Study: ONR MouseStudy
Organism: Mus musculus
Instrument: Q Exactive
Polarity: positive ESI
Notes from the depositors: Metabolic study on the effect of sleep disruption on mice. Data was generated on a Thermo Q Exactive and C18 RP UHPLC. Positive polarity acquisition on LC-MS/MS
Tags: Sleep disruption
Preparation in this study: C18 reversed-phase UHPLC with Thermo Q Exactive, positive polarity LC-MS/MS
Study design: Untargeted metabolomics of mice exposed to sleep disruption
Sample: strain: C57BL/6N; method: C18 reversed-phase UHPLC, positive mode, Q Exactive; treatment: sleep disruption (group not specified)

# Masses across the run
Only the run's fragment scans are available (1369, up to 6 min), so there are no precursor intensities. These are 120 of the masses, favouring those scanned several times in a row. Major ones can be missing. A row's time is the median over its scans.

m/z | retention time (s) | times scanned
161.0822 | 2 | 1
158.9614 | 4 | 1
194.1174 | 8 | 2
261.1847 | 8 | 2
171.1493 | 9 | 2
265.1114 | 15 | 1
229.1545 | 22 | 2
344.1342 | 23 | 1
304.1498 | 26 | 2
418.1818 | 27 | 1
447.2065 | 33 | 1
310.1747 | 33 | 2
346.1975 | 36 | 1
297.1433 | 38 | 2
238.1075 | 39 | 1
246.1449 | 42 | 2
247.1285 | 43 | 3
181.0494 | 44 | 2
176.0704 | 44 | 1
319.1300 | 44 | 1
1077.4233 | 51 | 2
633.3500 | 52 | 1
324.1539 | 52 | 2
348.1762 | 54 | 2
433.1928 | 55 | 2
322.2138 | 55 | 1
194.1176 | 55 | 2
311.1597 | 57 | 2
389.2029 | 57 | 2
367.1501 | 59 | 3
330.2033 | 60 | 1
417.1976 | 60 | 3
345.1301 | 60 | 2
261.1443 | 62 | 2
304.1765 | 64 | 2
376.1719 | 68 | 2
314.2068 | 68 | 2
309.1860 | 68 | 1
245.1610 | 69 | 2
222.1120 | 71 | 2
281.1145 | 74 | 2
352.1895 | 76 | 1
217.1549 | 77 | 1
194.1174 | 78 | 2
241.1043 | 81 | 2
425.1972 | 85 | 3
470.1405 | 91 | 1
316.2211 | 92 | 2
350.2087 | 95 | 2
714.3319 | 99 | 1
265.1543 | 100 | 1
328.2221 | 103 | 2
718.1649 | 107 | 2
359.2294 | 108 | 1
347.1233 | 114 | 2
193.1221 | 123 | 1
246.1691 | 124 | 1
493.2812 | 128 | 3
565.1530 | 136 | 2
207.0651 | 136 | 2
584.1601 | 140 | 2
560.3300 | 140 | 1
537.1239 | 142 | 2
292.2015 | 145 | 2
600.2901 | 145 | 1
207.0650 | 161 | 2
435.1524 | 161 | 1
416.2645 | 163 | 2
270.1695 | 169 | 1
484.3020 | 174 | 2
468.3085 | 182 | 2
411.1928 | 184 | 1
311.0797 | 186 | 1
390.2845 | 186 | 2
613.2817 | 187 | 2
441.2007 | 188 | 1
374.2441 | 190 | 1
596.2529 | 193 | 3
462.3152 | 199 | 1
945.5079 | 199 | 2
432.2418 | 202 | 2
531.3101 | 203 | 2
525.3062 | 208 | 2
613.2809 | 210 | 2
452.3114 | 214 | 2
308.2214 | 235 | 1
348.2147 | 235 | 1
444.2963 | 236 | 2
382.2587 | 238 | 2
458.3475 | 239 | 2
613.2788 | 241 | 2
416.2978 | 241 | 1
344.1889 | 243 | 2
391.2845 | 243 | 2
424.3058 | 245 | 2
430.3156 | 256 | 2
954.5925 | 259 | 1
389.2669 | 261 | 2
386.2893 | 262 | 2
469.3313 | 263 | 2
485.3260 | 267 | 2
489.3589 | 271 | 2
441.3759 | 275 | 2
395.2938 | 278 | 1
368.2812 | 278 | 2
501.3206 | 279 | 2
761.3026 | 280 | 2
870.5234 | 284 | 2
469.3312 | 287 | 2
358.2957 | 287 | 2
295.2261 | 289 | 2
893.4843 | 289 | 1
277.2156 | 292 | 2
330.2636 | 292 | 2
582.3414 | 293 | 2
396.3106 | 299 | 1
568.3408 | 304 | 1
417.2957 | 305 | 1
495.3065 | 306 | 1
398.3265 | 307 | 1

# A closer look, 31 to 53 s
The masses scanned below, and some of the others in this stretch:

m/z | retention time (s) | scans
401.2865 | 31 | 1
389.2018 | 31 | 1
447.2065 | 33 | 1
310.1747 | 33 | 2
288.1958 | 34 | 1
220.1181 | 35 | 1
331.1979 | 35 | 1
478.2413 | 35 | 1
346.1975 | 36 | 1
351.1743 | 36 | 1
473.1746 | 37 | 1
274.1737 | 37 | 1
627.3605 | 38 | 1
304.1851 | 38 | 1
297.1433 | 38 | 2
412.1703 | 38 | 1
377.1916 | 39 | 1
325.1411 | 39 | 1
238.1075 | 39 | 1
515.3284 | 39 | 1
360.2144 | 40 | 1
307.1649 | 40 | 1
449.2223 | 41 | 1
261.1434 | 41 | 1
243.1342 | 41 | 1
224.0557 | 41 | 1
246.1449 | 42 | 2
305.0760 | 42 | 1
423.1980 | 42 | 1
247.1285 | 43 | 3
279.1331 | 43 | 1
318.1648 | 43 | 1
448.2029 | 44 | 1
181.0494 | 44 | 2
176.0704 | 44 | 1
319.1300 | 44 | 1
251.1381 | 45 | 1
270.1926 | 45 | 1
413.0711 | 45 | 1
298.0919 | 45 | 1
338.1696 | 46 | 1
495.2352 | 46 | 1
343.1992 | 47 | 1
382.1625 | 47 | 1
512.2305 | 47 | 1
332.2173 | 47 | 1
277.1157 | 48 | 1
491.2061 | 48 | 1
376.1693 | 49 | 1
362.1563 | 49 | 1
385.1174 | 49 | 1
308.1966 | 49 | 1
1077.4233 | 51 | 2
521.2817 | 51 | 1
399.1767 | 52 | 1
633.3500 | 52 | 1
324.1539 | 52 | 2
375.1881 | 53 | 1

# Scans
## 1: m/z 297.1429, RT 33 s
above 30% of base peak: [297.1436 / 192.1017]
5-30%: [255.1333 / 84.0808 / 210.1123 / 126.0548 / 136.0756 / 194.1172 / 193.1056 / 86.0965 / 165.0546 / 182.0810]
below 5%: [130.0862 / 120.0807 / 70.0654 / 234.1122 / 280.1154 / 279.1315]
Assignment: Likely formula C14H20N2O5 ([M+H]+, ion C14H21N2O5+). This scan alone may not settle the call.
Peaks: 297.1436 = C14H21N2O5+ precursor | 255.1333 = C12H19N2O4+ (loss of C2H2O) | 234.1122 = C13H16NO3+ (loss of CH5NO2) | 210.1123 = C11H16NO3+ (loss of C3H5NO2) | 194.1172 = C11H16NO2+ | 192.1017 = C11H14NO2+ | 182.0810 = C9H12NO3+ | 165.0546 = C9H9O3+ | 136.0756 = C8H10NO+ | 130.0862 = C6H12NO2+ | 126.0548 = C6H8NO2+ | 120.0807 = C8H10N+ | 86.0965 = C5H12N+ | 84.0808 = C5H10N+ | 70.0654 = C4H8N+
Candidates for C14H20N2O5 [M+H]+, with the chance of each: CC(=O)NC(CCCCn1cc(O)c(=O)cc1C)C(=O)O (in silico) (6%) | CC(=O)NC(CCCCn1ccc(=O)c(O)c1C)C(=O)O (in silico) (4%) | CC(=O)NC(CCCCNCC(=O)c1ccco1)C(=O)O (in silico) (3%) | something else (87%)

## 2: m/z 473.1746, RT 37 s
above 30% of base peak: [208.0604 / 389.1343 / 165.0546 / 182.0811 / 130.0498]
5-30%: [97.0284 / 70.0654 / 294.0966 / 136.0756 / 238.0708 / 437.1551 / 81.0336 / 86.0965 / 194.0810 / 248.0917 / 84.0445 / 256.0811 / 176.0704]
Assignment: Likely formula C20H28N2O11 ([M+H]+, ion C20H29N2O11+).
Peaks: 437.1551 = C20H25N2O9+ (loss of 2 H2O) | 389.1343 = C19H21N2O7+ | 294.0966 = C14H16NO6+ | 256.0811 = C11H14NO6+ | 248.0917 = C13H14NO4+ | 238.0708 = C11H12NO5+ | 208.0604 = C10H10NO4+ | 194.0810 = C10H12NO3+ | 182.0811 = C9H12NO3+ | 176.0704 = C10H10NO2+ | 165.0546 = C9H9O3+ | 136.0756 = C8H10NO+ | 130.0498 = C5H8NO3+ | 97.0284 = C5H5O2+ | 86.0965 = C5H12N+ | 84.0445 = C4H6NO+ | 81.0336 = C5H5O+ | 70.0654 = C4H8N+
Candidates for C20H28N2O11 [M+H]+, with the chance of each: O=C(CCC(NCC(=O)C(O)C(O)C(O)CO)C(=O)O)NC(Cc1ccc(O)cc1)C(=O)O (in silico) (12%) | something else (88%)

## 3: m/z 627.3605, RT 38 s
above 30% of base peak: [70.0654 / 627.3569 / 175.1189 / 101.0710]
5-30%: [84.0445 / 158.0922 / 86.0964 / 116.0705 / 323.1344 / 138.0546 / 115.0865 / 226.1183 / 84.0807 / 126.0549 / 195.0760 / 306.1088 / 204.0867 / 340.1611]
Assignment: Likely formula C26H46N10O8 ([M+H]+, ion C26H47N10O8+).
Peaks: 627.3569 = C26H47N10O8+ precursor | 226.1183 = C10H16N3O3+ | 195.0760 = C9H11N2O3+ | 175.1189 = C6H15N4O2+ | 158.0922 = C6H12N3O2+ | 138.0546 = C7H8NO2+ | 126.0549 = C6H8NO2+ | 116.0705 = C5H10NO2+ | 115.0865 = C5H11N2O+ | 101.0710 = C4H9N2O+ | 86.0964 = C5H12N+ | 84.0807 = C5H10N+ | 84.0445 = C4H6NO+ | 70.0654 = C4H8N+

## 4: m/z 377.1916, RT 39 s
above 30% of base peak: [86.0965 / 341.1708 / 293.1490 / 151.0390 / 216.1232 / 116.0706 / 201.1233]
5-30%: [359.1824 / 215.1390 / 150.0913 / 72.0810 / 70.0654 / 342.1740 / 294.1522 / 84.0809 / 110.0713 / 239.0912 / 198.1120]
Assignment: Likely formula C16H28N2O8 ([M+H]+, ion C16H29N2O8+).
Peaks: 359.1824 = C16H27N2O7+ (loss of H2O) | 341.1708 = C16H25N2O6+ (loss of 2 H2O) | 293.1490 = C15H21N2O4+ | 216.1232 = C10H18NO4+ | 215.1390 = C10H19N2O3+ | 201.1233 = C9H17N2O3+ | 198.1120 = C10H16NO3+ | 151.0390 = C8H7O3+ | 150.0913 = C9H12NO+ | 116.0706 = C5H10NO2+ | 86.0965 = C5H12N+ | 84.0809 = C5H10N+ | 72.0810 = C4H10N+ | 70.0654 = C4H8N+

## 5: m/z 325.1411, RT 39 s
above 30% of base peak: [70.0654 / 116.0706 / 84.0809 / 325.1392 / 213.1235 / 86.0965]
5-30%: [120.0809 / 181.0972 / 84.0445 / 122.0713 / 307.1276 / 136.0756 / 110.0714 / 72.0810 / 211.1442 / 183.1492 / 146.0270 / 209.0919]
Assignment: Tentative composition C15H21N2O6+. This scan alone may not settle the call.
Peaks: 325.1392 = C15H21N2O6+ precursor | 307.1276 = C15H19N2O5+ (loss of H2O) | 213.1235 = C10H17N2O3+ | 211.1442 = C11H19N2O2+ | 209.0919 = C10H13N2O3+ | 181.0972 = C9H13N2O2+ | 136.0756 = C8H10NO+ | 120.0809 = C8H10N+ | 116.0706 = C5H10NO2+ | 86.0965 = C5H12N+ | 84.0809 = C5H10N+ | 84.0445 = C4H6NO+ | 72.0810 = C4H10N+ | 70.0654 = C4H8N+

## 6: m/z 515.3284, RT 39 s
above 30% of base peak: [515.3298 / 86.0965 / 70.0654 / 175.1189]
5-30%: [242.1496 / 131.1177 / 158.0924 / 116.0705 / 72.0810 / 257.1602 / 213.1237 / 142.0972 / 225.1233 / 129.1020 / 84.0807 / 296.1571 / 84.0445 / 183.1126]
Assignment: Tentative composition C22H43N8O6+.
Peaks: 515.3298 = C22H43N8O6+ precursor | 296.1571 = C9H22N5O6+ | 257.1602 = C11H21N4O3+ | 242.1496 = C11H20N3O3+ | 225.1233 = C11H17N2O3+ | 213.1237 = C10H17N2O3+ | 183.1126 = C9H15N2O2+ | 175.1189 = C6H15N4O2+ | 158.0924 = C6H12N3O2+ | 142.0972 = C6H12N3O+ | 131.1177 = C6H15N2O+ | 129.1020 = C6H13N2O+ | 116.0705 = C5H10NO2+ | 86.0965 = C5H12N+ | 84.0807 = C5H10N+ | 84.0445 = C4H6NO+ | 72.0810 = C4H10N+ | 70.0654 = C4H8N+

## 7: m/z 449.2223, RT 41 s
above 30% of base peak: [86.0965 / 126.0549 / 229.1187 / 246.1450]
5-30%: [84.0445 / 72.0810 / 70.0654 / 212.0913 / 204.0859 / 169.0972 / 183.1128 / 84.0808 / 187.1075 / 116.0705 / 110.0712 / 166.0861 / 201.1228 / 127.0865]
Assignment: Mass differences fit C8H13NO5 to 246.1450. Low-mass fragments fit 116.0705 C5H10NO2+, 86.0965 C5H12N+, 84.0808 C5H10N+, 84.0445 C4H6NO+, 72.0810 C4H10N+, 70.0654 C4H8N+. Possible markers: 86.0965 (leucine or isoleucine immonium), 84.0808 (lysine or pipecolate immonium), 84.0445 (glutamate or glutamine fragment).

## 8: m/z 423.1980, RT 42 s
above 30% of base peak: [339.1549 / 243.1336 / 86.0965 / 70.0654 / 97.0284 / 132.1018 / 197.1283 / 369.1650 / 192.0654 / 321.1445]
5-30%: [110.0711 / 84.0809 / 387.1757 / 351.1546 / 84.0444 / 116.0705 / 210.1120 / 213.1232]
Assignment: Likely formula C17H30N2O10 ([M+H]+, ion C17H31N2O10+). Likely class: Carboxylic acids and derivatives.
Peaks: 387.1757 = C17H27N2O8+ (loss of 2 H2O) | 369.1650 = C17H25N2O7+ (loss of 3 H2O) | 351.1546 = C17H23N2O6+ | 339.1549 = C16H23N2O6+ | 321.1445 = C16H21N2O5+ | 243.1336 = C11H19N2O4+ | 213.1232 = C10H17N2O3+ | 210.1120 = C11H16NO3+ | 197.1283 = C10H17N2O2+ | 192.0654 = C10H10NO3+ | 132.1018 = C6H14NO2+ | 116.0705 = C5H10NO2+ | 97.0284 = C5H5O2+ | 86.0965 = C5H12N+ | 84.0809 = C5H10N+ | 84.0444 = C4H6NO+ | 70.0654 = C4H8N+
Candidates for C17H30N2O10 [M+H]+, with the chance of each: CC(C)CC(NC(=O)C(CCC(=O)O)NCC(=O)C(O)C(O)C(O)CO)C(=O)O (in silico) (6%) | N-Fructosyl isoleucylglutamate, CCC(C)C(NCC1(O)OCC(O)C(O)C1O)C(=O)NC(CCC(=O)O)C(=O)O (5%) | something else (89%)

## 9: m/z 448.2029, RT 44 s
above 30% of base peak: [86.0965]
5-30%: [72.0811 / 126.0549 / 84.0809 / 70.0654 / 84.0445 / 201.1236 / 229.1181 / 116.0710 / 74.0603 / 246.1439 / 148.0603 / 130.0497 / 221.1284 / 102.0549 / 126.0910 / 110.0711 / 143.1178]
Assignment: Low-mass fragments fit 130.0497 C5H8NO3+, 116.0710 C5H10NO2+, 102.0549 C4H8NO2+, 86.0965 C5H12N+, 84.0809 C5H10N+, 84.0445 C4H6NO+, 74.0603 C3H8NO+, 72.0811 C4H10N+, 70.0654 C4H8N+. Possible markers: 86.0965 (leucine or isoleucine immonium), 84.0809 (lysine or pipecolate immonium), 84.0445 (glutamate or glutamine fragment).

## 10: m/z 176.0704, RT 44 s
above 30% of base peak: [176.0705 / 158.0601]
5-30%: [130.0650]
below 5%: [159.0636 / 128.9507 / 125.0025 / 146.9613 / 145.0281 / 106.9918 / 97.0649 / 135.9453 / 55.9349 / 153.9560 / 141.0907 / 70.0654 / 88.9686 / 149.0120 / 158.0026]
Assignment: Likely formula C10H9NO2 ([M+H]+, ion C10H10NO2+).
Peaks: 176.0705 = C10H10NO2+ precursor | 158.0601 = C10H8NO+ (loss of H2O) | 145.0281 = C9H5O2+ (loss of CH5N) | 130.0650 = C9H8N+ (loss of CH2O2)

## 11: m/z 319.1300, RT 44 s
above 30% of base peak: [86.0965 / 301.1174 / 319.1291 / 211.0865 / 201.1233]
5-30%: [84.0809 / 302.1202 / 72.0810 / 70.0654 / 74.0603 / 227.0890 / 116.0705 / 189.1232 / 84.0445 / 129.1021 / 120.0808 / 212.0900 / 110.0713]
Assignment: Likely metal adduct ion.

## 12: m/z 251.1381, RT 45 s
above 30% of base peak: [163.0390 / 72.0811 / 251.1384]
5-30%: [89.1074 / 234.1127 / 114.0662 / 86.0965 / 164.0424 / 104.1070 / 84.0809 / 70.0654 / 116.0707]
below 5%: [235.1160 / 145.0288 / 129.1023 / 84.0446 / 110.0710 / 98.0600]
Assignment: Formula C13H18N2O3, ion [M+H]+. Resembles Caffeoyl putrescin (NCCCCNC(=O)C=Cc1ccc(O)c(O)c1) but not peak for peak; possibly an isomer.
Peaks: 251.1384 = C13H19N2O3+ precursor | 234.1127 = C13H16NO3+ (loss of NH3) | 163.0390 = C9H7O3+ (loss of C4H12N2) | 98.0600 = C5H8NO+ | 89.1074 = C4H13N2+ | 72.0811 = C4H10N+ | 70.0654 = C4H8N+

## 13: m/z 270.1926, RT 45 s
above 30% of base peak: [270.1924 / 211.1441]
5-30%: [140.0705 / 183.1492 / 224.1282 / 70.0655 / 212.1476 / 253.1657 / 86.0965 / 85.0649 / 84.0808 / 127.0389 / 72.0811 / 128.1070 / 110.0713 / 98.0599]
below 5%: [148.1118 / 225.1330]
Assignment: Likely formula C12H23N5O2 ([M+H]+, ion C12H24N5O2+). Likely class: Carboxylic acids and derivatives.
Peaks: 270.1924 = C12H24N5O2+ precursor | 253.1657 = C12H21N4O2+ (loss of NH3) | 224.1282 = C10H16N4O2+• | 211.1441 = C11H19N2O2+ (loss of CH5N3) | 183.1492 = C10H19N2O+ (loss of C2H5N3O) | 148.1118 = C10H14N+ | 140.0705 = C7H10NO2+ | 128.1070 = C7H14NO+ | 110.0713 = C5H8N3+ | 98.0599 = C5H8NO+ | 86.0965 = C5H12N+ | 85.0649 = C5H9O+ | 84.0808 = C5H10N+ | 72.0811 = C4H10N+ | 70.0655 = C4H8N+
Candidates for C12H23N5O2 [M+H]+, with the chance of each: cyclo(L-Leu-Arg), CC(C)CC1NC(=O)C(CCCNC(=N)N)NC1=O (45%) | CCC(C)C1NC(=O)C(CCCNC(=N)N)NC1=O (in silico) (4%) | something else (51%)

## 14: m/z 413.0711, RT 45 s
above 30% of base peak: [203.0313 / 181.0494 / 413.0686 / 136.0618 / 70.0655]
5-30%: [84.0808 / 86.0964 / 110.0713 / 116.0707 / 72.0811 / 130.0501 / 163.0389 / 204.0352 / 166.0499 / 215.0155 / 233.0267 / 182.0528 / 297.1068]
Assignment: Low-mass fragments fit 130.0501 C5H8NO3+, 116.0707 C5H10NO2+, 86.0964 C5H12N+, 84.0808 C5H10N+, 72.0811 C4H10N+, 70.0655 C4H8N+. Possible markers: 86.0964 (leucine or isoleucine immonium), 84.0808 (lysine or pipecolate immonium), 70.0655 (proline immonium).

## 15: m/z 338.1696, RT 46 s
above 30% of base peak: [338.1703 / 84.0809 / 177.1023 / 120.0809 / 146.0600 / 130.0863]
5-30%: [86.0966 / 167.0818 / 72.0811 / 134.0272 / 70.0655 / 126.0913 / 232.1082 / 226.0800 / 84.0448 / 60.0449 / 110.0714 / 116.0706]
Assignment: Likely formula C16H23N3O5 ([M+H]+, ion C16H24N3O5+).
Peaks: 338.1703 = C16H24N3O5+ precursor | 232.1082 = C12H14N3O2+ | 177.1023 = C10H13N2O+ | 167.0818 = C8H11N2O2+ | 146.0600 = C9H8NO+ | 130.0863 = C6H12NO2+ | 126.0913 = C7H12NO+ | 120.0809 = C8H10N+ | 116.0706 = C5H10NO2+ | 110.0714 = C5H8N3+ | 86.0966 = C5H12N+ | 84.0809 = C5H10N+ | 84.0448 = C4H6NO+ | 72.0811 = C4H10N+ | 70.0655 = C4H8N+ | 60.0449 = C2H6NO+

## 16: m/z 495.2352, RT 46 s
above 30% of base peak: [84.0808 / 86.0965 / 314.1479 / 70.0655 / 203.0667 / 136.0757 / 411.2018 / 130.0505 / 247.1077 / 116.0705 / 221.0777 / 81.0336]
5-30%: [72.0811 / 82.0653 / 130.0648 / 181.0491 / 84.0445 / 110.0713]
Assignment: Low-mass fragments fit 130.0648 C9H8N+, 130.0505 C5H8NO3+, 116.0705 C5H10NO2+, 86.0965 C5H12N+, 84.0808 C5H10N+, 84.0445 C4H6NO+, 82.0653 C5H8N+, 72.0811 C4H10N+, 70.0655 C4H8N+. Possible markers: 130.0648 (indole methylene), 86.0965 (leucine or isoleucine immonium), 84.0808 (lysine or pipecolate immonium).

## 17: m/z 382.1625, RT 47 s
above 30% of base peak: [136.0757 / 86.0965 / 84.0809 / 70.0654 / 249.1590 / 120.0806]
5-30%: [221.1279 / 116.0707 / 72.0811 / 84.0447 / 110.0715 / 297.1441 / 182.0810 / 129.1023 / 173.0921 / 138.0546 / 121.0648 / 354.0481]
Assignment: [M+H]+ of C17H23N3O7; a weak lead is Ala-Glu-Tyr, CC(N)C(=O)NC(CCC(=O)O)C(=O)NC(Cc1ccc(O)cc1)C(=O)O or something close to it.
Peaks: 297.1441 = C14H21N2O5+ (loss of C3H3NO2) | 249.1590 = C14H21N2O2+ | 221.1279 = C12H17N2O2+ | 182.0810 = C9H12NO3+ | 173.0921 = C7H13N2O3+ | 138.0546 = C7H8NO2+ | 136.0757 = C8H10NO+ | 129.1023 = C6H13N2O+ | 121.0648 = C8H9O+ | 120.0806 = C8H10N+ | 116.0707 = C5H10NO2+ | 110.0715 = C5H8N3+ | 86.0965 = C5H12N+ | 84.0809 = C5H10N+ | 84.0447 = C4H6NO+ | 72.0811 = C4H10N+ | 70.0654 = C4H8N+
Candidates for C17H23N3O7 [M+H]+, with the chance of each: Ala-Glu-Tyr, CC(N)C(=O)NC(CCC(=O)O)C(=O)NC(Cc1ccc(O)cc1)C(=O)O (11%) | something else (89%)

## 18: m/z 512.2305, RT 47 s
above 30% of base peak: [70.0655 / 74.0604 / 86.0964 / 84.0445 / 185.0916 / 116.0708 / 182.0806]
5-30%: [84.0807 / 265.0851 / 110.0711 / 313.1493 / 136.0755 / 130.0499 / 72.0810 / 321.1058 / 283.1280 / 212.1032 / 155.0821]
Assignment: Low-mass fragments fit 130.0499 C5H8NO3+, 116.0708 C5H10NO2+, 86.0964 C5H12N+, 84.0807 C5H10N+, 84.0445 C4H6NO+, 74.0604 C3H8NO+, 72.0810 C4H10N+, 70.0655 C4H8N+. Possible markers: 86.0964 (leucine or isoleucine immonium), 84.0807 (lysine or pipecolate immonium), 84.0445 (glutamate or glutamine fragment).

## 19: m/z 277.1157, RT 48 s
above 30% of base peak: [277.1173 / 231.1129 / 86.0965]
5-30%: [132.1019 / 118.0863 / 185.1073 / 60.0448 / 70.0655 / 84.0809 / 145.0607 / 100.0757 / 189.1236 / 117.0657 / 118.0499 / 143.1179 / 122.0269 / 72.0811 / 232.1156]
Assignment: Tentative composition C14H17N2O4+.
Peaks: 277.1173 = C14H17N2O4+ precursor | 231.1129 = C13H15N2O2+ (loss of CH2O2) | 185.1073 = C12H13N2+ (loss of C2H4O4) | 145.0607 = C5H9N2O3+ | 118.0863 = C5H12NO2+ | 118.0499 = C4H8NO3+ | 117.0657 = C4H9N2O2+ | 100.0757 = C5H10NO+ | 86.0965 = C5H12N+ | 84.0809 = C5H10N+ | 72.0811 = C4H10N+ | 70.0655 = C4H8N+ | 60.0448 = C2H6NO+

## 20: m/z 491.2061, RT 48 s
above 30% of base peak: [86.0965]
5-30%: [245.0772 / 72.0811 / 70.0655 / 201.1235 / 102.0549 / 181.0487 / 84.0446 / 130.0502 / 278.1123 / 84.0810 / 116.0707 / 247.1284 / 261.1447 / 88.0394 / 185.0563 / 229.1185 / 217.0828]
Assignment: Low-mass fragments fit 130.0502 C5H8NO3+, 116.0707 C5H10NO2+, 102.0549 C4H8NO2+, 88.0394 C3H6NO2+, 86.0965 C5H12N+, 84.0810 C5H10N+, 84.0446 C4H6NO+, 72.0811 C4H10N+, 70.0655 C4H8N+. Possible markers: 86.0965 (leucine or isoleucine immonium).

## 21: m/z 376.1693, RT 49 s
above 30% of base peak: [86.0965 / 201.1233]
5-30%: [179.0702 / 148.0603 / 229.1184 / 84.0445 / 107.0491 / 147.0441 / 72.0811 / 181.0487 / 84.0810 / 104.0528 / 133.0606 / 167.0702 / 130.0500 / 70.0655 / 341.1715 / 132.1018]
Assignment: Likely formula C15H25N3O8 ([M+H]+, ion C15H26N3O8+). This scan alone may not settle the call.
Peaks: 229.1184 = C10H17N2O4+ | 201.1233 = C9H17N2O3+ | 181.0487 = C9H9O4+ | 179.0702 = C10H11O3+ | 167.0702 = C9H11O3+ | 148.0603 = C5H10NO4+ | 147.0441 = C9H7O2+ | 133.0606 = C4H9N2O3+ | 132.1018 = C6H14NO2+ | 130.0500 = C5H8NO3+ | 107.0491 = C7H7O+ | 86.0965 = C5H12N+ | 84.0810 = C5H10N+ | 84.0445 = C4H6NO+ | 72.0811 = C4H10N+ | 70.0655 = C4H8N+
Candidates for C15H25N3O8 [M+H]+, with the chance of each: Asp-Glu-Leu, CC(C)CC(NC(=O)C(CCC(=O)O)NC(=O)C(N)CC(=O)O)C(=O)O (7%) | Asp-Glu-Ile, CCC(C)C(NC(=O)C(CCC(=O)O)NC(=O)C(N)CC(=O)O)C(=O)O (5%) | Glu-Asp-Ile, CCC(C)C(NC(=O)C(CC(=O)O)NC(=O)C(N)CCC(=O)O)C(=O)O (3%) | something else (85%)

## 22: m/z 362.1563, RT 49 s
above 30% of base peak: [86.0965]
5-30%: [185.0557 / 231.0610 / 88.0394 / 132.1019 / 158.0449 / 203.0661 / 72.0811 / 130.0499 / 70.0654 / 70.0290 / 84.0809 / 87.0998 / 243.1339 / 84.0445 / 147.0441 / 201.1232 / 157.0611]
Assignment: Likely formula C14H23N3O8 ([M+H]+, ion C14H24N3O8+).
Peaks: 243.1339 = C11H19N2O4+ | 231.0610 = C8H11N2O6+ | 203.0661 = C7H11N2O5+ | 201.1232 = C9H17N2O3+ | 185.0557 = C7H9N2O4+ | 158.0449 = C6H8NO4+ | 157.0611 = C6H9N2O3+ | 147.0441 = C9H7O2+ | 132.1019 = C6H14NO2+ | 130.0499 = C5H8NO3+ | 88.0394 = C3H6NO2+ | 86.0965 = C5H12N+ | 84.0809 = C5H10N+ | 84.0445 = C4H6NO+ | 72.0811 = C4H10N+ | 70.0654 = C4H8N+ | 70.0290 = C3H4NO+
Candidates for C14H23N3O8 [M+H]+, with the chance of each: Asp-Asp-Ile, CCC(C)C(NC(=O)C(CC(=O)O)NC(=O)C(N)CC(=O)O)C(=O)O (15%) | Asp-Asp-Leu, CC(C)CC(NC(=O)C(CC(=O)O)NC(=O)C(N)CC(=O)O)C(=O)O (14%) | something else (71%)

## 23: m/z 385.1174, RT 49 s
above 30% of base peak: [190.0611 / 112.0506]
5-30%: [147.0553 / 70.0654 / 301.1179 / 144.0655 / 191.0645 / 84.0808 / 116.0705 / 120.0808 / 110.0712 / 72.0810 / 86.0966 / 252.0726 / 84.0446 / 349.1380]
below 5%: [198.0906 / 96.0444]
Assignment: Low-mass fragments fit 144.0655 C6H10NO3+, 120.0808 C8H10N+, 116.0705 C5H10NO2+, 86.0966 C5H12N+, 84.0808 C5H10N+, 84.0446 C4H6NO+, 72.0810 C4H10N+, 70.0654 C4H8N+. Possible markers: 70.0654 (proline immonium). Tentative formulas, best first: C15H21N4O6S+, score 0.17.

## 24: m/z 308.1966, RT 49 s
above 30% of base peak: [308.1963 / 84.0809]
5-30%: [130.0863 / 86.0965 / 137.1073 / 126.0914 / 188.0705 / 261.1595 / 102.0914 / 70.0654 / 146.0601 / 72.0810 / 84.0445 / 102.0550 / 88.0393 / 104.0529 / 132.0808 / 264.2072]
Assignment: Tentative composition C16H26N3O3+. This scan alone may not settle the call.
Peaks: 308.1963 = C16H26N3O3+ precursor | 264.2072 = C15H26N3O+ (loss of CO2) | 261.1595 = C15H21N2O2+ (loss of CH5NO) | 146.0601 = C9H8NO+ | 137.1073 = C8H13N2+ | 132.0808 = C9H10N+ | 130.0863 = C6H12NO2+ | 126.0914 = C7H12NO+ | 102.0914 = C5H12NO+ | 102.0550 = C4H8NO2+ | 88.0393 = C3H6NO2+ | 86.0965 = C5H12N+ | 84.0809 = C5H10N+ | 84.0445 = C4H6NO+ | 72.0810 = C4H10N+ | 70.0654 = C4H8N+

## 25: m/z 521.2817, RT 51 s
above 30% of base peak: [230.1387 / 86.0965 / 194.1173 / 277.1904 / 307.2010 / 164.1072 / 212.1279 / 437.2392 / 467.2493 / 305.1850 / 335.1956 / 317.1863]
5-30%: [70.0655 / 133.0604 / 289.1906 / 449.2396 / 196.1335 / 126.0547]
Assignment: Likely formula C22H40N4O10 ([M+H]+, ion C22H41N4O10+).
Peaks: 467.2493 = C22H35N4O7+ (loss of 3 H2O) | 307.2010 = C17H27N2O3+ | 277.1904 = C16H25N2O2+ | 230.1387 = C11H20NO4+ | 212.1279 = C11H18NO3+ | 196.1335 = C11H18NO2+ | 194.1173 = C11H16NO2+ | 164.1072 = C10H14NO+ | 133.0604 = C4H9N2O3+ | 126.0547 = C6H8NO2+ | 86.0965 = C5H12N+ | 70.0655 = C4H8N+

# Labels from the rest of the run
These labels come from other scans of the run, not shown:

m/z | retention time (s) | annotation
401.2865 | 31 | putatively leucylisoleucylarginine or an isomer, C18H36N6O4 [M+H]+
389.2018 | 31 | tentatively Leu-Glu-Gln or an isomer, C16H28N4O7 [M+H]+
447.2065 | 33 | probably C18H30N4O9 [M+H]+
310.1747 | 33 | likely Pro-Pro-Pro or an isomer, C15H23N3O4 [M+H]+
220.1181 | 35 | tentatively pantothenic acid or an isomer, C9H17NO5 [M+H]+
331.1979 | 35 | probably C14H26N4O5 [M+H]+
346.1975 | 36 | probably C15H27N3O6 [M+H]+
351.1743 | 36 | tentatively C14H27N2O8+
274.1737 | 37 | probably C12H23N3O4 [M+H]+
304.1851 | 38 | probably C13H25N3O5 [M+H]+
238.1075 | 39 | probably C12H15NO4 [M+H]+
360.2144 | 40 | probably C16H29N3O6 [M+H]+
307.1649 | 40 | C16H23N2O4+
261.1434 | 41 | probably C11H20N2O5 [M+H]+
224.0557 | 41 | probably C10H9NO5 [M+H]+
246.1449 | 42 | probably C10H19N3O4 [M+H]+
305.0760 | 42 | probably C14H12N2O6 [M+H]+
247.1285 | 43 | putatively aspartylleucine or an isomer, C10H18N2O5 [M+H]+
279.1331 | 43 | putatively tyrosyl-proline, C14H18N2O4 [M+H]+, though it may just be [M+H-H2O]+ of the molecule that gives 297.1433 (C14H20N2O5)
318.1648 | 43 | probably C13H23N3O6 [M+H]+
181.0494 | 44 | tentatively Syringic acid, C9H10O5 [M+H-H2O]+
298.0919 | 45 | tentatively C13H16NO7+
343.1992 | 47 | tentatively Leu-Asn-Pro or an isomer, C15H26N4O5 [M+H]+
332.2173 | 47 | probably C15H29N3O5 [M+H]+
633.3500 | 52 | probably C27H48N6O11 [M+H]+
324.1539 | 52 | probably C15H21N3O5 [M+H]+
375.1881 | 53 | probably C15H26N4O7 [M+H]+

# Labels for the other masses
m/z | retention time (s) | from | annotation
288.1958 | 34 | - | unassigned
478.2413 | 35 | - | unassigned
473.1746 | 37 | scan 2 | probably C20H28N2O11 [M+H]+
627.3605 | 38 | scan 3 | probably C26H46N10O8 [M+H]+
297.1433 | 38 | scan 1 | probably C14H20N2O5 [M+H]+
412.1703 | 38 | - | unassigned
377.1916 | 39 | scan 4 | probably C16H28N2O8 [M+H]+
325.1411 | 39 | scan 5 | tentatively C15H21N2O6+
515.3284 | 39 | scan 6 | tentatively C22H43N8O6+
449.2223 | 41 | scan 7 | unassigned
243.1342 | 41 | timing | probably [M+H-H2O]+ of the molecule that gives 261.1434 (C11H20N2O5)
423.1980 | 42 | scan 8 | probably C17H30N2O10 [M+H]+
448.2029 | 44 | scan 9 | unassigned
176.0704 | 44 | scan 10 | probably C10H9NO2 [M+H]+
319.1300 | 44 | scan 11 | probably a metal adduct ion
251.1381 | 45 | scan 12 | tentatively Caffeoyl putrescin or an isomer, C13H18N2O3 [M+H]+
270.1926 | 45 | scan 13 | probably C12H23N5O2 [M+H]+
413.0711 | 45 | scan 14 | unassigned
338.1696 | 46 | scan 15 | probably C16H23N3O5 [M+H]+
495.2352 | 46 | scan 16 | unassigned
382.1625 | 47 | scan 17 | tentatively Ala-Glu-Tyr or an isomer, C17H23N3O7 [M+H]+
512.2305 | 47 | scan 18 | unassigned
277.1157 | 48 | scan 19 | tentatively C14H17N2O4+
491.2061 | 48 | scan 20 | unassigned
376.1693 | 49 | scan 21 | probably C15H25N3O8 [M+H]+
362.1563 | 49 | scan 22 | probably C14H23N3O8 [M+H]+
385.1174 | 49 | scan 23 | unassigned
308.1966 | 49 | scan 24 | tentatively C16H26N3O3+
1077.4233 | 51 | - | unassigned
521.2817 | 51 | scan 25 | probably C22H40N4O10 [M+H]+
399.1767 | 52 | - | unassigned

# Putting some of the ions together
- At 41 s, 2 masses probably come from one molecule, C11H20N2O5: 261.1434 [M+H]+ and 243.1342 [M+H-H2O]+.